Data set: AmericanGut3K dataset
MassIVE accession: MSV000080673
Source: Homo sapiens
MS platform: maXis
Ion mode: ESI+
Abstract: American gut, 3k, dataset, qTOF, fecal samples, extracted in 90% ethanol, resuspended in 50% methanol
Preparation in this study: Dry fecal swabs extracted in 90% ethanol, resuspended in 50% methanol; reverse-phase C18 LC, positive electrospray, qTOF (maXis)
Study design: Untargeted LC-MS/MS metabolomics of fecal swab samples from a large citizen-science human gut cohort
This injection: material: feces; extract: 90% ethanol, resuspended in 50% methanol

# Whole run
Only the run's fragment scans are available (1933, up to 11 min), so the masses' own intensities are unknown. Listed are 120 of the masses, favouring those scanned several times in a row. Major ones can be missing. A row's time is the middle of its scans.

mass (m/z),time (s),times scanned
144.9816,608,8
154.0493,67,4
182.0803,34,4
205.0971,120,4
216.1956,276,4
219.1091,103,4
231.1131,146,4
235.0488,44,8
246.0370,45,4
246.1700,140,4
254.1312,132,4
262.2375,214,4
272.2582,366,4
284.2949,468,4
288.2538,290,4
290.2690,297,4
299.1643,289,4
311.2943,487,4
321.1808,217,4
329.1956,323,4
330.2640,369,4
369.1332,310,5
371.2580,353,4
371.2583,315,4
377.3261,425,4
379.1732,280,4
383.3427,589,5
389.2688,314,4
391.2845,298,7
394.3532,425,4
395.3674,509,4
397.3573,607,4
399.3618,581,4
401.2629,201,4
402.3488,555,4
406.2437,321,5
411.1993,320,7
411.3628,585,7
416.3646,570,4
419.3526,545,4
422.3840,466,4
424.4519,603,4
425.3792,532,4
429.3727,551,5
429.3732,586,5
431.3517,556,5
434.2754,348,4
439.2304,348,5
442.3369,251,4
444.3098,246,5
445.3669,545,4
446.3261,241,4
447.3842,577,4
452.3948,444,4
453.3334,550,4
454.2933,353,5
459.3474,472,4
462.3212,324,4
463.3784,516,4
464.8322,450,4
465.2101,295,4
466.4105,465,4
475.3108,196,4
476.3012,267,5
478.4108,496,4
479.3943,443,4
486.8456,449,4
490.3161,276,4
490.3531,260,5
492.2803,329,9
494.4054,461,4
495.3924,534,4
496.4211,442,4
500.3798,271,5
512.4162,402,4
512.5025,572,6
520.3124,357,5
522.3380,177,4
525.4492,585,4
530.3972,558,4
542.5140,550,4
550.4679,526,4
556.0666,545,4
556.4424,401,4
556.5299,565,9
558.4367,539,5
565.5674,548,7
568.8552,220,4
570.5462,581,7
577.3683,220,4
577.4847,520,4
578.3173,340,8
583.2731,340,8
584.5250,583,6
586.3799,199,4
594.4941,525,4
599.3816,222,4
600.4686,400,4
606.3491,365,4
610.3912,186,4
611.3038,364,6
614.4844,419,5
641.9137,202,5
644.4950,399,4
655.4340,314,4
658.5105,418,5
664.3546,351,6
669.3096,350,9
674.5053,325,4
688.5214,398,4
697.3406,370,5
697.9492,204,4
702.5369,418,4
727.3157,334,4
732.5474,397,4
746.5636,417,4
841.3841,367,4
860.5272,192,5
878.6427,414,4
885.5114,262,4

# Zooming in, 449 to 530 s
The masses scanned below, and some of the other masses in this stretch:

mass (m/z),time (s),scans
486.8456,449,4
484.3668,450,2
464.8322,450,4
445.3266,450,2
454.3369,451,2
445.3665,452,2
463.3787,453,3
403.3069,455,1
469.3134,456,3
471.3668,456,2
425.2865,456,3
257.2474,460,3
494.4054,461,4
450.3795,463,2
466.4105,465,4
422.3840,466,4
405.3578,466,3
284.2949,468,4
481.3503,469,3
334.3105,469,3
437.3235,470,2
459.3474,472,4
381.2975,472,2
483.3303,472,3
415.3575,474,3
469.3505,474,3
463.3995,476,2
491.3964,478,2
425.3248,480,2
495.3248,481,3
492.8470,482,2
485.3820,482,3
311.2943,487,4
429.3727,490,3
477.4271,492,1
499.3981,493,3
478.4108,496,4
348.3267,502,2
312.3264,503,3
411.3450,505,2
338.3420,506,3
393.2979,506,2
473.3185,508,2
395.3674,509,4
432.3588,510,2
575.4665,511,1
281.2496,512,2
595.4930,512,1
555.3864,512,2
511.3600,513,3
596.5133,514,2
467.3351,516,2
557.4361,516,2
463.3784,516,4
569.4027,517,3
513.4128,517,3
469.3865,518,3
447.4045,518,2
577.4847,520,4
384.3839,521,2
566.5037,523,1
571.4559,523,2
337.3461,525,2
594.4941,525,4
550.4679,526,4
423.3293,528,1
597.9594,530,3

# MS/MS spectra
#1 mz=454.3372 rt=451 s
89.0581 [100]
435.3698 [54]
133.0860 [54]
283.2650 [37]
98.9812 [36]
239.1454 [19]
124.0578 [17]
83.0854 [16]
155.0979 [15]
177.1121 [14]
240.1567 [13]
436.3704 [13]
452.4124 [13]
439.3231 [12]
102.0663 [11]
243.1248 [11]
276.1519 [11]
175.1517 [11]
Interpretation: Small ions: 133.0860 C6H13O3+, 83.0854 C6H11+. Formula: undetermined. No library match.

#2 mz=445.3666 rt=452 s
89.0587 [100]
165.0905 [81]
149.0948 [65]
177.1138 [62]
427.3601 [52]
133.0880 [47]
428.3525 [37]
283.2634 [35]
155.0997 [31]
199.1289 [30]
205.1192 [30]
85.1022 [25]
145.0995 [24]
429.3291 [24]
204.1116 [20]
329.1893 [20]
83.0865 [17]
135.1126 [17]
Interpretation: The ion is C29H49O3+.

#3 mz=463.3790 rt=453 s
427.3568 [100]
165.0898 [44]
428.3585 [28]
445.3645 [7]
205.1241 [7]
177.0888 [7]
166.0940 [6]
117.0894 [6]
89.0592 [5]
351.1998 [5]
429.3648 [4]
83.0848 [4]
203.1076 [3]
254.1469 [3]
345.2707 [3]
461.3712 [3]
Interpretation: Best ion formula, uncertain: C29H51O4+. A better scan would help confirm this.
Peak assignments: 165.0898: C10H13O2+; 427.3568: C29H47O2+ loss of 2 H2O; 445.3645: C29H49O3+ loss of H2O

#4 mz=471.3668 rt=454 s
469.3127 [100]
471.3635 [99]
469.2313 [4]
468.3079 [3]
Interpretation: Best ion formula, uncertain: C27H51O6+. A better scan would help confirm this.

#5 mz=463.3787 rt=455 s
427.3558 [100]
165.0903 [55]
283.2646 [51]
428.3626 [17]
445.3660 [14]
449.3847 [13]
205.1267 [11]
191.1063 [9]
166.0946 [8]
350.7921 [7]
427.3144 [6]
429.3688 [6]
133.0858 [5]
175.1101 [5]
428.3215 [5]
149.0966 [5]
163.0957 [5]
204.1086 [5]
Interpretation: The ion is C29H51O4+.
Peak assignments: 149.0966: C10H13O+; 163.0957: C7H15O4+; 165.0903: C10H13O2+; 191.1063: C12H15O2+; 427.3558: C29H47O2+ loss of 2 H2O; 428.3626: C29H48O2+•; 445.3660: C29H49O3+ loss of H2O

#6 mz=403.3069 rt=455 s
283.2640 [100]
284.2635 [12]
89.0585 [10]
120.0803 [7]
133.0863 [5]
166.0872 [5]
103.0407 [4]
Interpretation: Tentatively 2-[2-(2-hexadecanoyloxyethoxy)ethoxy]acetic acid, CCCCCCCCCCCCCCCC(=O)OCCOCCOCC(=O)O or a related isomer (C22H42O6, [M+H]+).
Peak assignments: 283.2640: C18H35O2+

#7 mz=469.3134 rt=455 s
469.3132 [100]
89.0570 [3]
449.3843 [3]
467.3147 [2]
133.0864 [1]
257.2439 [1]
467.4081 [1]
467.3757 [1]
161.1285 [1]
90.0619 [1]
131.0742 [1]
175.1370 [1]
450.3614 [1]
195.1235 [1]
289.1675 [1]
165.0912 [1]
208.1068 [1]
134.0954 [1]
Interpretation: Best ion formula, uncertain: C26H45O7+. A better scan would help confirm this.

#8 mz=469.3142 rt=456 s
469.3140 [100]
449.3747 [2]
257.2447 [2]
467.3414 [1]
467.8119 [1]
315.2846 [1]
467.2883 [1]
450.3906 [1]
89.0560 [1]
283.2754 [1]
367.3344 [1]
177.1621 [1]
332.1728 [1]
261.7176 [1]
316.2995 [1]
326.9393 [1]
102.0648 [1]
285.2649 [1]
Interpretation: Best ion formula, uncertain: C26H45O7+. A better scan would help confirm this.

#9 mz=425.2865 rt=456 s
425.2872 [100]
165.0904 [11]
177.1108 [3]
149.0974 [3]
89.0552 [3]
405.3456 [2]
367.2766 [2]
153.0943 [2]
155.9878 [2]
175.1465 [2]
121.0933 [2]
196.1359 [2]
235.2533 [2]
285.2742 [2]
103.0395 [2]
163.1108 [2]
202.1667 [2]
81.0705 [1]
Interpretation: Elutes with scan 6, and the two masses fit one molecule, C22H42O6, as [M+H]+ there and [M+Na]+ here. Without that clue: Tentatively Span 40, CCCCCCCCCCCCCCCC(=O)OCC(O)C1OCC(O)C1O or a related isomer (C22H42O6, [M+Na]+).

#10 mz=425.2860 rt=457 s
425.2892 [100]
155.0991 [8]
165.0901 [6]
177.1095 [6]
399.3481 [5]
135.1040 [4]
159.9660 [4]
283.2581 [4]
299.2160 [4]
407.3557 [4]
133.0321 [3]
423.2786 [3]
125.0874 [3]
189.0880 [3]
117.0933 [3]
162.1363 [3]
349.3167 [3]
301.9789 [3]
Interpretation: Elutes with scan 6, and together they fit one molecule, C22H42O6, as [M+H]+ there and [M+Na]+ here. The ion is then C22H42NaO6+.

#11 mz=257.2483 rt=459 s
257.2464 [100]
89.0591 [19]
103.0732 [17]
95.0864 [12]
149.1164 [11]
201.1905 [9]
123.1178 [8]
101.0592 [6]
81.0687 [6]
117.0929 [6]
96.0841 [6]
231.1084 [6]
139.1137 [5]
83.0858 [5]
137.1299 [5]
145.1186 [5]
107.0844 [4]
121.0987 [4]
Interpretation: C16H33O2+; most likely C16H32O2 as [M+H]+. No structure assigned.

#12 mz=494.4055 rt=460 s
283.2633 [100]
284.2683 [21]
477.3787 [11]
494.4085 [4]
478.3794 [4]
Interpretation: The ion is C26H56NO7+. Some main peaks are unassigned, so the spectrum may be mixed.

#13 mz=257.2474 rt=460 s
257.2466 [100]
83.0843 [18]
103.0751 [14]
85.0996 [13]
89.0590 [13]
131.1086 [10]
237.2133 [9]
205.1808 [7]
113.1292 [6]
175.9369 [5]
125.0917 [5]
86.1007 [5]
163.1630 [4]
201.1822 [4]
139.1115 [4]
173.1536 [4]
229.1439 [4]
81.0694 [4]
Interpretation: The ion is C16H33O2+.

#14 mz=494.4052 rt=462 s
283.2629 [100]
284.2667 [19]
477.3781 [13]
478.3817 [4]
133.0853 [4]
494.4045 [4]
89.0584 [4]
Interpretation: The ion is C26H56NO7+. Some main peaks are unassigned, so the spectrum may be mixed.

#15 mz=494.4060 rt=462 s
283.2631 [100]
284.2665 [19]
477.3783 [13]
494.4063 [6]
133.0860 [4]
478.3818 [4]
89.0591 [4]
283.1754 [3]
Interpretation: The ion is C26H56NO7+. Some main peaks are unassigned, so the spectrum may be mixed.

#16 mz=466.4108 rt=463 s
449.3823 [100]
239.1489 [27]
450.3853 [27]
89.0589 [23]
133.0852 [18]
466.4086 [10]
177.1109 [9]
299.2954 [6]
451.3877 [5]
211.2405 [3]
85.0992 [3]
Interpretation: Tentatively CCCCCCCCCCCCCCCOCCOCCOCCOCCOCCO or a related isomer (C25H52O6, [M+NH4]+).
Peak assignments: 239.1489: C10H23O6+; 449.3823: C25H53O6+ loss of NH3; 466.4086: C25H56NO6+ (precursor)

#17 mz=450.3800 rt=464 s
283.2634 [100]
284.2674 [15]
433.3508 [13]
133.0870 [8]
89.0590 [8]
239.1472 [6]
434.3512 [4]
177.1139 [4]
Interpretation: The ion is C24H52NO6+. Some main peaks are unassigned, so the spectrum may be mixed.

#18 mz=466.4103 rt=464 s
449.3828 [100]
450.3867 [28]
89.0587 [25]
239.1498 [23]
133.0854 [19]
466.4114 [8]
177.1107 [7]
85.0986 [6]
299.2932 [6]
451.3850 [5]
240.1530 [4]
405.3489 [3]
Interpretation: Tentatively CCCCCCCCCCCCCCCOCCOCCOCCOCCOCCO or a related isomer (C25H52O6, [M+NH4]+).
Peak assignments: 239.1498: C10H23O6+; 449.3828: C25H53O6+ loss of NH3; 466.4114: C25H56NO6+ (precursor)

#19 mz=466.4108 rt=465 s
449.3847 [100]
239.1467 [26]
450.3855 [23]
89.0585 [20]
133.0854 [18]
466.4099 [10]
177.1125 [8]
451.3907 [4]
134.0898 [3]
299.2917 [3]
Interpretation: Tentatively CCCCCCCCCCCCCCCOCCOCCOCCOCCOCCO or a related isomer (C25H52O6, [M+NH4]+). Class: Organooxygen compounds.
Peak assignments: 449.3847: C25H53O6+ loss of NH3; 466.4099: C25H56NO6+ (precursor)

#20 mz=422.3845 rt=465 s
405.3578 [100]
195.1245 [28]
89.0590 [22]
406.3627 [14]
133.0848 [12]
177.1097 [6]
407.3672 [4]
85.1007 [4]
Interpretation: Tentatively 2-[2-[2-(2-pentadecoxyethoxy)ethoxy]ethoxy]ethanol, CCCCCCCCCCCCCCCOCCOCCOCCOCCO or a related isomer (C23H48O5, [M+NH4]+).
Peak assignments: 405.3578: C23H49O5+ loss of NH3

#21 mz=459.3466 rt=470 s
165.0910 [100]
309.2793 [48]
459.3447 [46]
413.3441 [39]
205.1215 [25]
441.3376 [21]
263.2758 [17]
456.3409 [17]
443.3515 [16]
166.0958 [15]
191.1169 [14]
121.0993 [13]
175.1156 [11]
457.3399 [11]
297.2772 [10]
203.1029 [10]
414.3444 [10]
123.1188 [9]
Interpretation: The ion is C29H47O4+. Class: Prenol lipids.
Peak assignments: 165.0910: C10H13O2+; 205.1215: C13H17O2+; 297.2772: C19H37O2+; 309.2793: C20H37O2+; 441.3376: C29H45O3+ loss of H2O

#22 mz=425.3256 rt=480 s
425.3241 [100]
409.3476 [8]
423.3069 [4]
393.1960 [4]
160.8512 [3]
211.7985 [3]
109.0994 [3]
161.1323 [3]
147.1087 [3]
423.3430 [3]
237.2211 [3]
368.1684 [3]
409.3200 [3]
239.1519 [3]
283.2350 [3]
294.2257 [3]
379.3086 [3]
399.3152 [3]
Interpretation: Small ions: 161.1323 C12H17+. Formula: undetermined. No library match.

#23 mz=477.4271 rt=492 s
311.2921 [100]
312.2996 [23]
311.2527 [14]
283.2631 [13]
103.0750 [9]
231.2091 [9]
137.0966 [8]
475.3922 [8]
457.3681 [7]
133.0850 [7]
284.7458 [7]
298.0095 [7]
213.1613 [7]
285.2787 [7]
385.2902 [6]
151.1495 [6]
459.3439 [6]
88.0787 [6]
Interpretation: Small ions: 137.0966 C9H13O+. Formula candidates: C31H57O3+, score 0.20. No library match.

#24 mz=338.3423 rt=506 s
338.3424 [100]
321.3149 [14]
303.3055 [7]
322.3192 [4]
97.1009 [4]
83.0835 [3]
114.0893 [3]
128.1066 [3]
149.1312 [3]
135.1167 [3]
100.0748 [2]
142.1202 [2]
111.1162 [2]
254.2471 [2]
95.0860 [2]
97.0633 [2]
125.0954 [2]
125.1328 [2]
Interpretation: C22H44NO+; most likely C22H43NO as [M+H]+. No structure assigned.
Peak assignments: 95.0860: C7H11+; 97.1009: C7H13+; 100.0748: C5H10NO+; 111.1162: C8H15+; 125.0954: C8H13O+; 125.1328: C9H17+; 128.1066: C7H14NO+; 135.1167: C10H15+; 149.1312: C11H17+; 254.2471: C16H32NO+ loss of C6H12; 303.3055: C22H39+ loss of H2O + NH3; 321.3149: C22H41O+ loss of NH3; 338.3424: C22H44NO+ (precursor)

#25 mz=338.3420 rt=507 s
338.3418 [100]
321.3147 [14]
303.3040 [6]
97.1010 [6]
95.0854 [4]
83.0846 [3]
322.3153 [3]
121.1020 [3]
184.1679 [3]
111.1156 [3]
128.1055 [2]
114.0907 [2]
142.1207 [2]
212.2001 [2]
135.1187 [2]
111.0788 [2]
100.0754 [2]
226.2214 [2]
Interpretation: C22H44NO+; most likely C22H43NO as [M+H]+. No structure assigned.
Peak assignments: 83.0846: C6H11+; 95.0854: C7H11+; 97.1010: C7H13+; 100.0754: C5H10NO+; 111.1156: C8H15+; 114.0907: C6H12NO+; 212.2001: C13H26NO+; 303.3040: C22H39+ loss of H2O + NH3; 321.3147: C22H41O+ loss of NH3; 338.3418: C22H44NO+ (precursor)

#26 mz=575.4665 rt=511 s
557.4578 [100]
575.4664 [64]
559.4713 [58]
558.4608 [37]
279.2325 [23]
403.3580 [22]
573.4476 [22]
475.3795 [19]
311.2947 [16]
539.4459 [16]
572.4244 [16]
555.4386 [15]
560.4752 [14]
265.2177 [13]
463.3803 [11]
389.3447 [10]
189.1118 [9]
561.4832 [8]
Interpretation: Best ion formula, uncertain: C36H63O5+.
Peak assignments: 189.1118: C9H17O4+; 279.2325: C18H31O2+; 311.2947: C20H39O2+; 403.3580: C27H47O2+; 475.3795: C30H51O4+; 539.4459: C36H59O3+ loss of 2 H2O; 557.4578: C36H61O4+ loss of H2O; 575.4664: C36H63O5+ (precursor)

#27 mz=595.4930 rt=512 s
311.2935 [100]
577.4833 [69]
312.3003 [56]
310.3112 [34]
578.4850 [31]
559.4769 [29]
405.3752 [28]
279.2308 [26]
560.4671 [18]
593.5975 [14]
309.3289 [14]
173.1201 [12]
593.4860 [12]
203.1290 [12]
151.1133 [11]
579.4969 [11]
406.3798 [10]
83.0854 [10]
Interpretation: The ion is C36H67O6+.
Peak assignments: 83.0854: C6H11+; 279.2308: C18H31O2+; 311.2935: C20H39O2+; 577.4833: C36H65O5+ loss of H2O

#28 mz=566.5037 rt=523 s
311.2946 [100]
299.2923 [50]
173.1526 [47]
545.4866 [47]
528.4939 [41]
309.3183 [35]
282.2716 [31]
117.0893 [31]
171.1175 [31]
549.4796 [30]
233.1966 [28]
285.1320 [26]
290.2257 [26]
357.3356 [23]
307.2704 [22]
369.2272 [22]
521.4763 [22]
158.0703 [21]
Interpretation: Small ions: 171.1175 C13H15+, 158.0703 C9H8N3+. Formula: undetermined. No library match.

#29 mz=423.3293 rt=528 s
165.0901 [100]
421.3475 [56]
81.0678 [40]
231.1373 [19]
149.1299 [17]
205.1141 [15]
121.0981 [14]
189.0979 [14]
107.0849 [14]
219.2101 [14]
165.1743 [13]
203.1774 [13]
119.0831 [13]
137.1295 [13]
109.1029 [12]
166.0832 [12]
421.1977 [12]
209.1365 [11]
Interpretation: Small ions: 107.0849 C8H11+. Formula: undetermined. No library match.

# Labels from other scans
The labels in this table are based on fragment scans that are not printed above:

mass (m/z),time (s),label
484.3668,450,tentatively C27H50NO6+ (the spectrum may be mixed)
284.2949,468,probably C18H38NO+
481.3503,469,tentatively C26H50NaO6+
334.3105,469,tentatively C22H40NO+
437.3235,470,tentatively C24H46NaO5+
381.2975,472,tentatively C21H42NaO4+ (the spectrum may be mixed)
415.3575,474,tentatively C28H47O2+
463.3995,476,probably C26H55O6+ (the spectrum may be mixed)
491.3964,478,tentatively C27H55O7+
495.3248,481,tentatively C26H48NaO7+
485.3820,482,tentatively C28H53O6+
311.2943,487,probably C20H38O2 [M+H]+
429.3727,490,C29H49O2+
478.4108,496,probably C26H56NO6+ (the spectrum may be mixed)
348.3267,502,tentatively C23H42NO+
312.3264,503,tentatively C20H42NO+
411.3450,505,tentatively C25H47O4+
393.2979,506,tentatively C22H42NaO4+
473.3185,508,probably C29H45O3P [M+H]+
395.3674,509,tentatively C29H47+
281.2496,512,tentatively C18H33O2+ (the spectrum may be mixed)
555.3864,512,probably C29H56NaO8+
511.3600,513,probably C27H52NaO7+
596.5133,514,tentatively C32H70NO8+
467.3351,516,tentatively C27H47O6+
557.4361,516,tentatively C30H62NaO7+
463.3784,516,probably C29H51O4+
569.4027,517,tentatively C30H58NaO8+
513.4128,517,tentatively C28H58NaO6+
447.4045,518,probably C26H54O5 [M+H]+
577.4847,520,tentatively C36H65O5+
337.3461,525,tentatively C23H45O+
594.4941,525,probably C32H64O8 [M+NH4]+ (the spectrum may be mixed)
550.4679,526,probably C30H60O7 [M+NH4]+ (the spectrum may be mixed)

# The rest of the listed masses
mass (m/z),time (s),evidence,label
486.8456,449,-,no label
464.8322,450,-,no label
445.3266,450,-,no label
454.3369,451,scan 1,no label
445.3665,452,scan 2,probably C29H49O3+
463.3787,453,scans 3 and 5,tentatively C29H51O4+
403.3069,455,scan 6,"tentatively 2-[2-(2-hexadecanoyloxyethoxy)ethoxy]acetic acid or an isomer, C22H42O6 [M+H]+, usually a lab contaminant"
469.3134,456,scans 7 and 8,tentatively C26H45O7+
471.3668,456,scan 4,tentatively C27H51O6+
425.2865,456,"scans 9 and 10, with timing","tentatively Span 40 or an isomer, C22H42O6 [M+Na]+, usually a lab contaminant, though it may just be [M+Na]+ of the molecule that gives 403.3069 (C22H42O6), usually a lab contaminant"
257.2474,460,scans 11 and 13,probably C16H32O2 [M+H]+
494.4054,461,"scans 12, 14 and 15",probably C26H56NO7+ (the spectrum may be mixed)
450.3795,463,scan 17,probably C24H52NO6+ (the spectrum may be mixed)
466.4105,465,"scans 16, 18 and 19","tentatively CCCCCCCCCCCCCCCOCCOCCOCCOCCOCCO or an isomer, C25H52O6 [M+NH4]+, usually a lab contaminant"
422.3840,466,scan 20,"tentatively 2-[2-[2-(2-pentadecoxyethoxy)ethoxy]ethoxy]ethanol or an isomer, C23H48O5 [M+NH4]+, usually a lab contaminant"
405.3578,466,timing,"probably [M+H]+ of the molecule that gives 422.3840 (C23H48O5), usually a lab contaminant"
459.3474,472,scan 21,C29H47O4+
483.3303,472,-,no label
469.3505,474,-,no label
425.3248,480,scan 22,no label
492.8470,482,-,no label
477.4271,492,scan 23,no label
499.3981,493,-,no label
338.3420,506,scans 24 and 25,probably C22H43NO [M+H]+
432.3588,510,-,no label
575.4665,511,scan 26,tentatively C36H63O5+
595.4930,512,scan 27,C36H67O6+
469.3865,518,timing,probably [M+Na]+ of the molecule that gives 447.4045 (C26H54O5)
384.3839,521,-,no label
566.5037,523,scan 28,no label
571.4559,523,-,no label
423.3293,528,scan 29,no label
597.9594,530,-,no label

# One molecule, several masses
- At 466 s, 2 masses probably come from one molecule, tentatively 2-[2-[2-(2-pentadecoxyethoxy)ethoxy]ethoxy]ethanol or an isomer (C23H48O5), usually a lab contaminant: 422.3840 [M+NH4]+ and 405.3578 [M+H]+.
- At 518 s, 2 masses probably come from one molecule, C26H54O5: 447.4045 [M+H]+ and 469.3865 [M+Na]+.